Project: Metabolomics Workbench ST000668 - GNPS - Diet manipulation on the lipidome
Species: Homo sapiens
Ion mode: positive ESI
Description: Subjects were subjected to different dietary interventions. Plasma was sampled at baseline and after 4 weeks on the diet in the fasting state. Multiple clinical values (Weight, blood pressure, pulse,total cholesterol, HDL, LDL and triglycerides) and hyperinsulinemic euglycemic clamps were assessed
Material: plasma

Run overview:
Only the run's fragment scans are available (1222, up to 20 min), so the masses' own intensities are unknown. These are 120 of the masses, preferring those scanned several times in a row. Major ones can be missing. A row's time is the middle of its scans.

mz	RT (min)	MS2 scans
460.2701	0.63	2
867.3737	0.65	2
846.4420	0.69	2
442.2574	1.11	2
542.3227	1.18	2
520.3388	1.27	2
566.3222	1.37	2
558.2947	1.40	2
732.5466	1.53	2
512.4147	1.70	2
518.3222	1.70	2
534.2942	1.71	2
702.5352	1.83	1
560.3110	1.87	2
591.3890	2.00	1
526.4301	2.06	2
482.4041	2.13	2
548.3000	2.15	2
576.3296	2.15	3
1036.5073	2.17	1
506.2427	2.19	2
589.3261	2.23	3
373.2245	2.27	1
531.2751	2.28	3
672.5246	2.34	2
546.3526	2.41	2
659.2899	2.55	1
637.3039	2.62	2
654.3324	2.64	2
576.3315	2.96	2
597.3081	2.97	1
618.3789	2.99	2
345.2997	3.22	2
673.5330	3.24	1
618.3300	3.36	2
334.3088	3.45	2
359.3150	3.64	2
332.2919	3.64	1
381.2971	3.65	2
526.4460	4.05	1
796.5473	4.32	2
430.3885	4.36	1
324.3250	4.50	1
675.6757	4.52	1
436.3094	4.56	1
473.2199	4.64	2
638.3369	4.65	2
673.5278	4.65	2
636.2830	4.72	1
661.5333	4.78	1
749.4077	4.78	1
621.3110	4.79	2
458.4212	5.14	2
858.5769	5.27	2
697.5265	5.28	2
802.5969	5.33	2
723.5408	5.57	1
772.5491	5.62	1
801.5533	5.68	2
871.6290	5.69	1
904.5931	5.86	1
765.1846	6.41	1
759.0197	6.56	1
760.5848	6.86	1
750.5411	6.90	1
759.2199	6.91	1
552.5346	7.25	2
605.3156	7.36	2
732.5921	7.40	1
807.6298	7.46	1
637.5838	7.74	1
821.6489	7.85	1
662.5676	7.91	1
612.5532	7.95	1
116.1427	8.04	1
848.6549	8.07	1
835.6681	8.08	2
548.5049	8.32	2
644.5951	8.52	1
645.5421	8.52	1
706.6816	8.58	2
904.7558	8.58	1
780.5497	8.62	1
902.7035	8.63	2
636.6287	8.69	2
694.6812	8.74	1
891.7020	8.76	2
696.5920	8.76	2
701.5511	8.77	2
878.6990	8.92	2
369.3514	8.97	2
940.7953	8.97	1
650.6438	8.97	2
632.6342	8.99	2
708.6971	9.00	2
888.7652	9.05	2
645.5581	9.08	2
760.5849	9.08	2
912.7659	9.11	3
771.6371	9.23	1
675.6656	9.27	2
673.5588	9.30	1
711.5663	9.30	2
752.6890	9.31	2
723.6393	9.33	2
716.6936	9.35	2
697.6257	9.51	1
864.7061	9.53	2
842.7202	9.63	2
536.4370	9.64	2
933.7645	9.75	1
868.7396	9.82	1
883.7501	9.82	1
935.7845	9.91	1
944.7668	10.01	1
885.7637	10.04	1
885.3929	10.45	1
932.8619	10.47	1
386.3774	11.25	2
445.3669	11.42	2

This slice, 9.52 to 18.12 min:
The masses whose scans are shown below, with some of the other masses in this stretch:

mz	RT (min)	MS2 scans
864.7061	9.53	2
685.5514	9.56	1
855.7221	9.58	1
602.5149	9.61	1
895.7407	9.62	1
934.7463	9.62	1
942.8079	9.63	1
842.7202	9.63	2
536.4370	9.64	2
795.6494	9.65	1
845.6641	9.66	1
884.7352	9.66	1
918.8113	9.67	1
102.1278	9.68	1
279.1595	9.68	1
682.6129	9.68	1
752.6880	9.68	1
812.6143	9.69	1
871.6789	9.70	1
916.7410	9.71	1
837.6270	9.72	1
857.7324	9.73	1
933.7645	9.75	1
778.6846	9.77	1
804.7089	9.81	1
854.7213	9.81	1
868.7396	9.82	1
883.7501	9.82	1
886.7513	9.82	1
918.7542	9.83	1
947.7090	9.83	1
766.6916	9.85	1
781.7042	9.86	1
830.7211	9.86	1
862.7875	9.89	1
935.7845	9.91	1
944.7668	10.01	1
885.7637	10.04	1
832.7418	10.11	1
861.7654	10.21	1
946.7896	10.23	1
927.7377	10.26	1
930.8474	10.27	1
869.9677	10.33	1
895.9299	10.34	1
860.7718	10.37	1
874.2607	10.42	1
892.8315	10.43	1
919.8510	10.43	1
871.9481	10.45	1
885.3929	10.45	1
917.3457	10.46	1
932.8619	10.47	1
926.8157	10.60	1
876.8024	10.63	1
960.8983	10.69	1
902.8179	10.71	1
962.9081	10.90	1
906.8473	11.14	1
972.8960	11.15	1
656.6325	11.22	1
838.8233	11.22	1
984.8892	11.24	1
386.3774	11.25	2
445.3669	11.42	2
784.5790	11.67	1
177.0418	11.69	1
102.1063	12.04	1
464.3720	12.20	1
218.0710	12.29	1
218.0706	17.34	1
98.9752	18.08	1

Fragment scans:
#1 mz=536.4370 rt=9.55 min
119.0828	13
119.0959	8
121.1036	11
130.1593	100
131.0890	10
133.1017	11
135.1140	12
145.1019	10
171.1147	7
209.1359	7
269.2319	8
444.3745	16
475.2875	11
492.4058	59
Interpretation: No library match. No formula scored well. By mass alone: 145.1019 C11H13+, 133.1017 C10H13+, 130.1593 C8H20N+.

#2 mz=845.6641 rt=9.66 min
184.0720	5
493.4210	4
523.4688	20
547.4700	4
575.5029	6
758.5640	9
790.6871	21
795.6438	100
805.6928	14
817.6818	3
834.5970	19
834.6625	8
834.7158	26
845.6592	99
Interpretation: Ion formula probably C53H90NaO6+.
Peaks:
493.4210 C29H58NaO4+
523.4688 C31H64NaO4+
795.6438 C49H88NaO6+ (loss of C4H2)
845.6592 precursor

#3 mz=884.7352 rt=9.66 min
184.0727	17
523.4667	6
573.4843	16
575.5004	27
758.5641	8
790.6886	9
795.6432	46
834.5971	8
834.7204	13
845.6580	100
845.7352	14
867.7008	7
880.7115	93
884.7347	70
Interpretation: The ion is C55H98NO7+. A better scan would help confirm this. Much of the strong signal is not assigned to this ion.

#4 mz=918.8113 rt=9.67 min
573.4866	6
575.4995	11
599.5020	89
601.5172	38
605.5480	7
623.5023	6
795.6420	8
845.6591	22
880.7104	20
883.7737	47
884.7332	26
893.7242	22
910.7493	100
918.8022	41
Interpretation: Ion formula probably C57H108NO7+. Much of the strong signal is not assigned to this ion.

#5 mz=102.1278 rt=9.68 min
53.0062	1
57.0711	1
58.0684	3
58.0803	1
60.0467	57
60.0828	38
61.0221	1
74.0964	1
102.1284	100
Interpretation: Ion formula probably C6H16N+.

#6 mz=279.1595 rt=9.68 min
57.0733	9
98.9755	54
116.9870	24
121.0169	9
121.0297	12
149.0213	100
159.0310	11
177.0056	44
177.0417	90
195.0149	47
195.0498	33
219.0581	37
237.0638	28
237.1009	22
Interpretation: The ion is C16H23O4+. Much of the strong signal is not assigned to this ion.

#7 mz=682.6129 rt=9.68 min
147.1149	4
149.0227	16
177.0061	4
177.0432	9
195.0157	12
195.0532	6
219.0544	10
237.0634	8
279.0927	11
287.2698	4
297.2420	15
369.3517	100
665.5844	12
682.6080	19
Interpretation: Probably CE 18:2;O, C45H76O3, as [M+NH4]+. A better scan would help confirm this. (p = 0.85).
Peaks:
149.0227 C8H5O3+
297.2420 C18H33O3+
369.3517 C27H45+
665.5844 C45H77O3+ (loss of NH3)
682.6080 precursor

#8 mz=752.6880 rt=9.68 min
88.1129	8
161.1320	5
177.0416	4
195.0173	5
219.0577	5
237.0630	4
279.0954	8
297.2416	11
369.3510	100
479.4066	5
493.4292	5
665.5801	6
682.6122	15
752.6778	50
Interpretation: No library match. No formula scored well. By mass alone: 161.1320 C12H17+, 88.1129 C5H14N+.

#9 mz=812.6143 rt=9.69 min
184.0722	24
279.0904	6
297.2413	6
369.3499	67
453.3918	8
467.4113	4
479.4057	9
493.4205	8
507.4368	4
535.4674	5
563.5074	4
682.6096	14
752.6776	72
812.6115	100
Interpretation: Ion formula probably C46H87NO8P+. A better scan would help confirm this.

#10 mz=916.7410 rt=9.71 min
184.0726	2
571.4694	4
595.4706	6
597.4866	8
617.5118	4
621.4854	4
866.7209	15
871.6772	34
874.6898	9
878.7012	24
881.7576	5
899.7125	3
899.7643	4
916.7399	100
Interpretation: The ion is C59H98NO6+. (p = 0.94). Class: Glycerolipids.
Peaks:
571.4694 C37H63O4+
595.4706 C39H63O4+
597.4866 C39H65O4+
617.5118 C39H69O5+
621.4854 C41H65O4+
866.7209 C55H96NO6+ (loss of C4H2)
871.6772 C57H91O6+ (loss of C2H7N)
874.6898 C56H92NO6+ (loss of C3H6)
899.7125 C59H95O6+ (loss of NH3)
916.7399 precursor

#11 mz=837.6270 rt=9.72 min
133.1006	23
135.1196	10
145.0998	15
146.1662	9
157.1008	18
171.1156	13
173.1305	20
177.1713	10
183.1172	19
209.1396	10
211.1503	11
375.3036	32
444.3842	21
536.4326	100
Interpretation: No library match. No formula scored well. By mass alone: 157.1008 C12H13+, 133.1006 C10H13+.

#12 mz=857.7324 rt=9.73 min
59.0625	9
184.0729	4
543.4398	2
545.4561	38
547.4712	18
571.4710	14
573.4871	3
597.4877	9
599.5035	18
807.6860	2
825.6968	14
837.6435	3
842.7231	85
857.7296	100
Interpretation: Ion formula probably C53H97N2O6+. Another ion of the same compound would help confirm this.

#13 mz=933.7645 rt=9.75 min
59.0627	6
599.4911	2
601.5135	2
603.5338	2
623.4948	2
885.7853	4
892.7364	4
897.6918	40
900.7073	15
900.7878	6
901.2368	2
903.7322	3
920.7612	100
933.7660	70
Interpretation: The ion is C59H101N2O6+. Another ion of the same compound would help confirm this. (p = 0.95).
Peaks:
920.7612 C58H100N2O6+•
933.7660 precursor

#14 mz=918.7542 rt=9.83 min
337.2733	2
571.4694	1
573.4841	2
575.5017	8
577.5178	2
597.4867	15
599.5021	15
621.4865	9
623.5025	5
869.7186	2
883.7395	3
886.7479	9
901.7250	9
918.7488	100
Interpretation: The ion is C59H100NO6+. (p = 1.00). Class: Glycerolipids.
Peaks:
337.2733 C21H37O3+
571.4694 C37H63O4+
575.5017 C37H67O4+
577.5178 C37H69O4+
597.4867 C39H65O4+
599.5021 C39H67O4+
621.4865 C41H65O4+
623.5025 C41H67O4+
883.7395 C59H97NO4+•
901.7250 C59H97O6+ (loss of NH3)
918.7488 precursor

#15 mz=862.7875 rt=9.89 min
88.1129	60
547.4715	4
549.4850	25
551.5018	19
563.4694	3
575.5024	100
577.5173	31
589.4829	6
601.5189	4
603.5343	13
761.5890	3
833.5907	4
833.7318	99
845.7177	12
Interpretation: The ion is C54H104NO6+. (p = 0.98). Class: Glycerolipids.
Peaks:
547.4715 C35H63O4+
549.4850 C35H65O4+
551.5018 C35H67O4+
575.5024 C37H67O4+
577.5173 C37H69O4+
603.5343 C39H71O4+

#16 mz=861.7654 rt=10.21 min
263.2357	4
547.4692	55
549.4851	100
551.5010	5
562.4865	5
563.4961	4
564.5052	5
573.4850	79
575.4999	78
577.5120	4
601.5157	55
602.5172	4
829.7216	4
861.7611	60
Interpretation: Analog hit: TG 50:4 | [M+NH4]+ | delta +17.0265 | +H3N. That gives C53H101N2O6+. The formula is firmer than the structure.
Peaks:
263.2357 C18H31O+
551.5010 C35H67O4+
575.4999 C32H67N2O6+
861.7611 precursor

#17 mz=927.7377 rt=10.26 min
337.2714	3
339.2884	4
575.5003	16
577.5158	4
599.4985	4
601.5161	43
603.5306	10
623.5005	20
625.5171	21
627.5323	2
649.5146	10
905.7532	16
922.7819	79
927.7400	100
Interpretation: Ion formula probably C59H100NaO6+. A better scan would help confirm this. (p = 0.85).
Peaks:
599.4985 C37H68NaO4+
603.5306 C37H72NaO4+
649.5146 C41H70NaO4+
927.7400 precursor

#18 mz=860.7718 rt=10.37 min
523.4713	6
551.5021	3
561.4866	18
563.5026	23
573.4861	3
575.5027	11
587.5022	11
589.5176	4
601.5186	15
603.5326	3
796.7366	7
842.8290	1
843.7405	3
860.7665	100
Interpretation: The ion is C54H102NO6+. (p = 1.00). Class: Glycerolipids.
Peaks:
523.4713 C33H63O4+
551.5021 C35H67O4+
561.4866 C36H65O4+
563.5026 C36H67O4+
573.4861 C37H65O4+
575.5027 C37H67O4+
587.5022 C38H67O4+
589.5176 C38H69O4+
601.5186 C39H69O4+
603.5326 C39H71O4+
796.7366 C49H98NO6+ (loss of C5H4)
843.7405 C54H99O6+ (loss of NH3)
860.7665 precursor

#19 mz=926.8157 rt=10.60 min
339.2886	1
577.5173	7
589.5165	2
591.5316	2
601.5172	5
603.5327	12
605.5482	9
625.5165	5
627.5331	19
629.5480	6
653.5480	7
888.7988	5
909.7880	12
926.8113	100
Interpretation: The ion is C59H108NO6+. (p = 1.00). Class: Glycerolipids.
Peaks:
339.2886 C21H39O3+
577.5173 C37H69O4+
589.5165 C38H69O4+
591.5316 C38H71O4+
601.5172 C39H69O4+
603.5327 C39H71O4+
605.5482 C39H73O4+
625.5165 C41H69O4+
627.5331 C41H71O4+
629.5480 C41H73O4+
653.5480 C43H73O4+
888.7988 C56H106NO6+ (loss of C3H2)
909.7880 C59H105O6+ (loss of NH3)
926.8113 precursor

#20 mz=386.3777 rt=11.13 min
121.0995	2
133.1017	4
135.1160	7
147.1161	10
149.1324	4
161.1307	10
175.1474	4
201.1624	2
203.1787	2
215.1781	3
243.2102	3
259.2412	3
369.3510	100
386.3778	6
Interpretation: The ion is C27H48N+. (p = 1.00). Class: Steroids and steroid derivatives.
Peaks:
133.1017 C10H13+
135.1160 C10H15+
147.1161 C11H15+
149.1324 C11H17+
175.1474 C13H19+
369.3510 C27H45+ (loss of NH3)
386.3778 precursor

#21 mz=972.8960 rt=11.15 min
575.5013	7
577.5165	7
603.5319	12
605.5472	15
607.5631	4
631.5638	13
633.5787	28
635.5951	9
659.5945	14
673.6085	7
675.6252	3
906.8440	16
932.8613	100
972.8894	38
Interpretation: The ion is C62H118NO6+. (p = 0.99). Class: Glycerolipids.
Peaks:
575.5013 C37H67O4+
577.5165 C37H69O4+
603.5319 C39H71O4+
605.5472 C39H73O4+
631.5638 C41H75O4+
633.5787 C41H77O4+
635.5951 C41H79O4+
659.5945 C43H79O4+
906.8440 C57H112NO6+ (loss of C5H6)
932.8613 C59H114NO6+ (loss of C3H4)
972.8894 precursor

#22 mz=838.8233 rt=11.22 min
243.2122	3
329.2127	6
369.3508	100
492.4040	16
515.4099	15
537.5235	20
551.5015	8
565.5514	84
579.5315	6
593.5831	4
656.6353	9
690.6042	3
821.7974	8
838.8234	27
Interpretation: The ion is C53H108NO5+. (p = 0.97).
Peaks:
369.3508 C27H45+
537.5235 C35H69O3+
821.7974 C53H105O5+ (loss of NH3)
838.8234 precursor

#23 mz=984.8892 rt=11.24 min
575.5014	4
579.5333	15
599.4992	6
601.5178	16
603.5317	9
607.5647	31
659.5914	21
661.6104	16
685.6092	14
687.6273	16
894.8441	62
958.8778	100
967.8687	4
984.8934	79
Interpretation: The ion is C63H118NO6+. (p = 0.99). Class: Glycerolipids.
Peaks:
575.5014 C37H67O4+
579.5333 C37H71O4+
601.5178 C39H69O4+
603.5317 C39H71O4+
607.5647 C39H75O4+
661.6104 C43H81O4+
685.6092 C45H81O4+
687.6273 C45H83O4+
958.8778 C61H116NO6+ (loss of C2H2)
967.8687 C63H115O6+ (loss of NH3)
984.8934 precursor

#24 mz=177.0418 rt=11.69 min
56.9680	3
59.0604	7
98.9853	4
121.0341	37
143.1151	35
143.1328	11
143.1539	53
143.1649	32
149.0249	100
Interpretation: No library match. No formula scored well. By mass alone: 59.0604 C2H7N2+.

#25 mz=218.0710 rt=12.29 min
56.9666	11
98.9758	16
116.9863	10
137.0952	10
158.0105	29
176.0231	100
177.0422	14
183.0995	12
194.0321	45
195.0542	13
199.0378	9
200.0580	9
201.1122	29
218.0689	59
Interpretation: Probably not a sample metabolite as such: calcium adduct ion, CaC7H16NO4+. (p = 0.69)

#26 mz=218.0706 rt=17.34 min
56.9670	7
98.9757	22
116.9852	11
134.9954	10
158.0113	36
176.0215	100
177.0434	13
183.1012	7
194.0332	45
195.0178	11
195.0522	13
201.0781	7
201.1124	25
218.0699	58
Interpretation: Probably not a sample metabolite as such: calcium adduct ion, CaC7H16NO4+. (p = 0.69)

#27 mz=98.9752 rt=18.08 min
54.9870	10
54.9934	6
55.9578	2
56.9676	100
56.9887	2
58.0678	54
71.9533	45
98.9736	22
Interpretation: Likely inorganic or metal-containing ion. (p = 0.80)

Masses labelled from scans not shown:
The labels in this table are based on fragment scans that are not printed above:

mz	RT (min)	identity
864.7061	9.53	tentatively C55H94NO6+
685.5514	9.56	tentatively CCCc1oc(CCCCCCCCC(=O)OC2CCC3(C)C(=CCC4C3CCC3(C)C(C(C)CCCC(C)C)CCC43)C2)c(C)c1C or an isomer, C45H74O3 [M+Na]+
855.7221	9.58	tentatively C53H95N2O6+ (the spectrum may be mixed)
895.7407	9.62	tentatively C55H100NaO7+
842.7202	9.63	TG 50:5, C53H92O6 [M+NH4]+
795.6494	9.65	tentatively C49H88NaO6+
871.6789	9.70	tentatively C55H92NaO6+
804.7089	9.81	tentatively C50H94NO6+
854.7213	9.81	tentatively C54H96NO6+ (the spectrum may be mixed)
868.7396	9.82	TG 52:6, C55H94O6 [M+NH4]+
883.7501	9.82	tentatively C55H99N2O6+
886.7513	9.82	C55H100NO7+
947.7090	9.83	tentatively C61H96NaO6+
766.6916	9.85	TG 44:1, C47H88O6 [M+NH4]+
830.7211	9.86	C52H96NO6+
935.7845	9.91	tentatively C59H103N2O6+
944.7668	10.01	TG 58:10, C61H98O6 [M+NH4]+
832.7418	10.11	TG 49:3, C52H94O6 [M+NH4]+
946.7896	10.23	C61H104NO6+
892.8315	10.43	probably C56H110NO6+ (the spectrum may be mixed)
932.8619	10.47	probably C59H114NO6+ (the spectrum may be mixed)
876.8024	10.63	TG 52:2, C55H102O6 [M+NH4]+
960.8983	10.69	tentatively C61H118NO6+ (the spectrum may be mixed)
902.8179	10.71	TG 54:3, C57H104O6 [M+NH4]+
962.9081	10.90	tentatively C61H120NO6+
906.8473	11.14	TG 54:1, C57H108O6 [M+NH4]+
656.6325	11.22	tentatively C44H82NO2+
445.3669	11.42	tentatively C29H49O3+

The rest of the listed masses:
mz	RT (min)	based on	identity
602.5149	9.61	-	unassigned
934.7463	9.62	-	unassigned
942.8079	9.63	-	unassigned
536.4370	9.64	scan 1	unassigned
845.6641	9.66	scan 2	tentatively C53H90NaO6+
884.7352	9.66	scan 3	probably C55H98NO7+ (the spectrum may be mixed)
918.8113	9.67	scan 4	tentatively C57H108NO7+ (the spectrum may be mixed)
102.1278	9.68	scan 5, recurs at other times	tentatively C6H16N+ (perhaps background, or a peak's tail)
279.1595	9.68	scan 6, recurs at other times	probably C16H23O4+ (the spectrum may be mixed) (perhaps background, or a peak's tail)
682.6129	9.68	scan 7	likely CE 18:2;O, C45H76O3 [M+NH4]+
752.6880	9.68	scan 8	unassigned
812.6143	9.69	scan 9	tentatively C46H87NO8P+
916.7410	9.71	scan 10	C59H98NO6+
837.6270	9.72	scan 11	unassigned
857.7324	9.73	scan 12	tentatively C53H97N2O6+
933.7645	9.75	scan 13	probably C59H101N2O6+
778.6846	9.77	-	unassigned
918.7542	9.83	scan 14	C59H100NO6+
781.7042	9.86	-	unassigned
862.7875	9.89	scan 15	C54H104NO6+
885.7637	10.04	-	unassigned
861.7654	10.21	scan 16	C53H101N2O6+
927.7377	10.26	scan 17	tentatively C59H100NaO6+
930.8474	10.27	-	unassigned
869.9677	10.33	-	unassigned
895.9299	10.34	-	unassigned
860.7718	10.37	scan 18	C54H102NO6+
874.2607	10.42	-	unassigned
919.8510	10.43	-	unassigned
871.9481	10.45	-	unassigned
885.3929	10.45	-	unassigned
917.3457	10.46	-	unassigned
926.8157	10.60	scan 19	C59H108NO6+
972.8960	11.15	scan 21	C62H118NO6+
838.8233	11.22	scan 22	C53H108NO5+
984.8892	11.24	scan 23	C63H118NO6+
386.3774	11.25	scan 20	C27H48N+
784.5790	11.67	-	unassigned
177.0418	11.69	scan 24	unassigned
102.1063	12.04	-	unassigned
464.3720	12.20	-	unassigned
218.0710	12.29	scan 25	probably a calcium adduct ion
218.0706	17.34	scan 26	probably a calcium adduct ion
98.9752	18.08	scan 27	probably an inorganic or metal-containing ion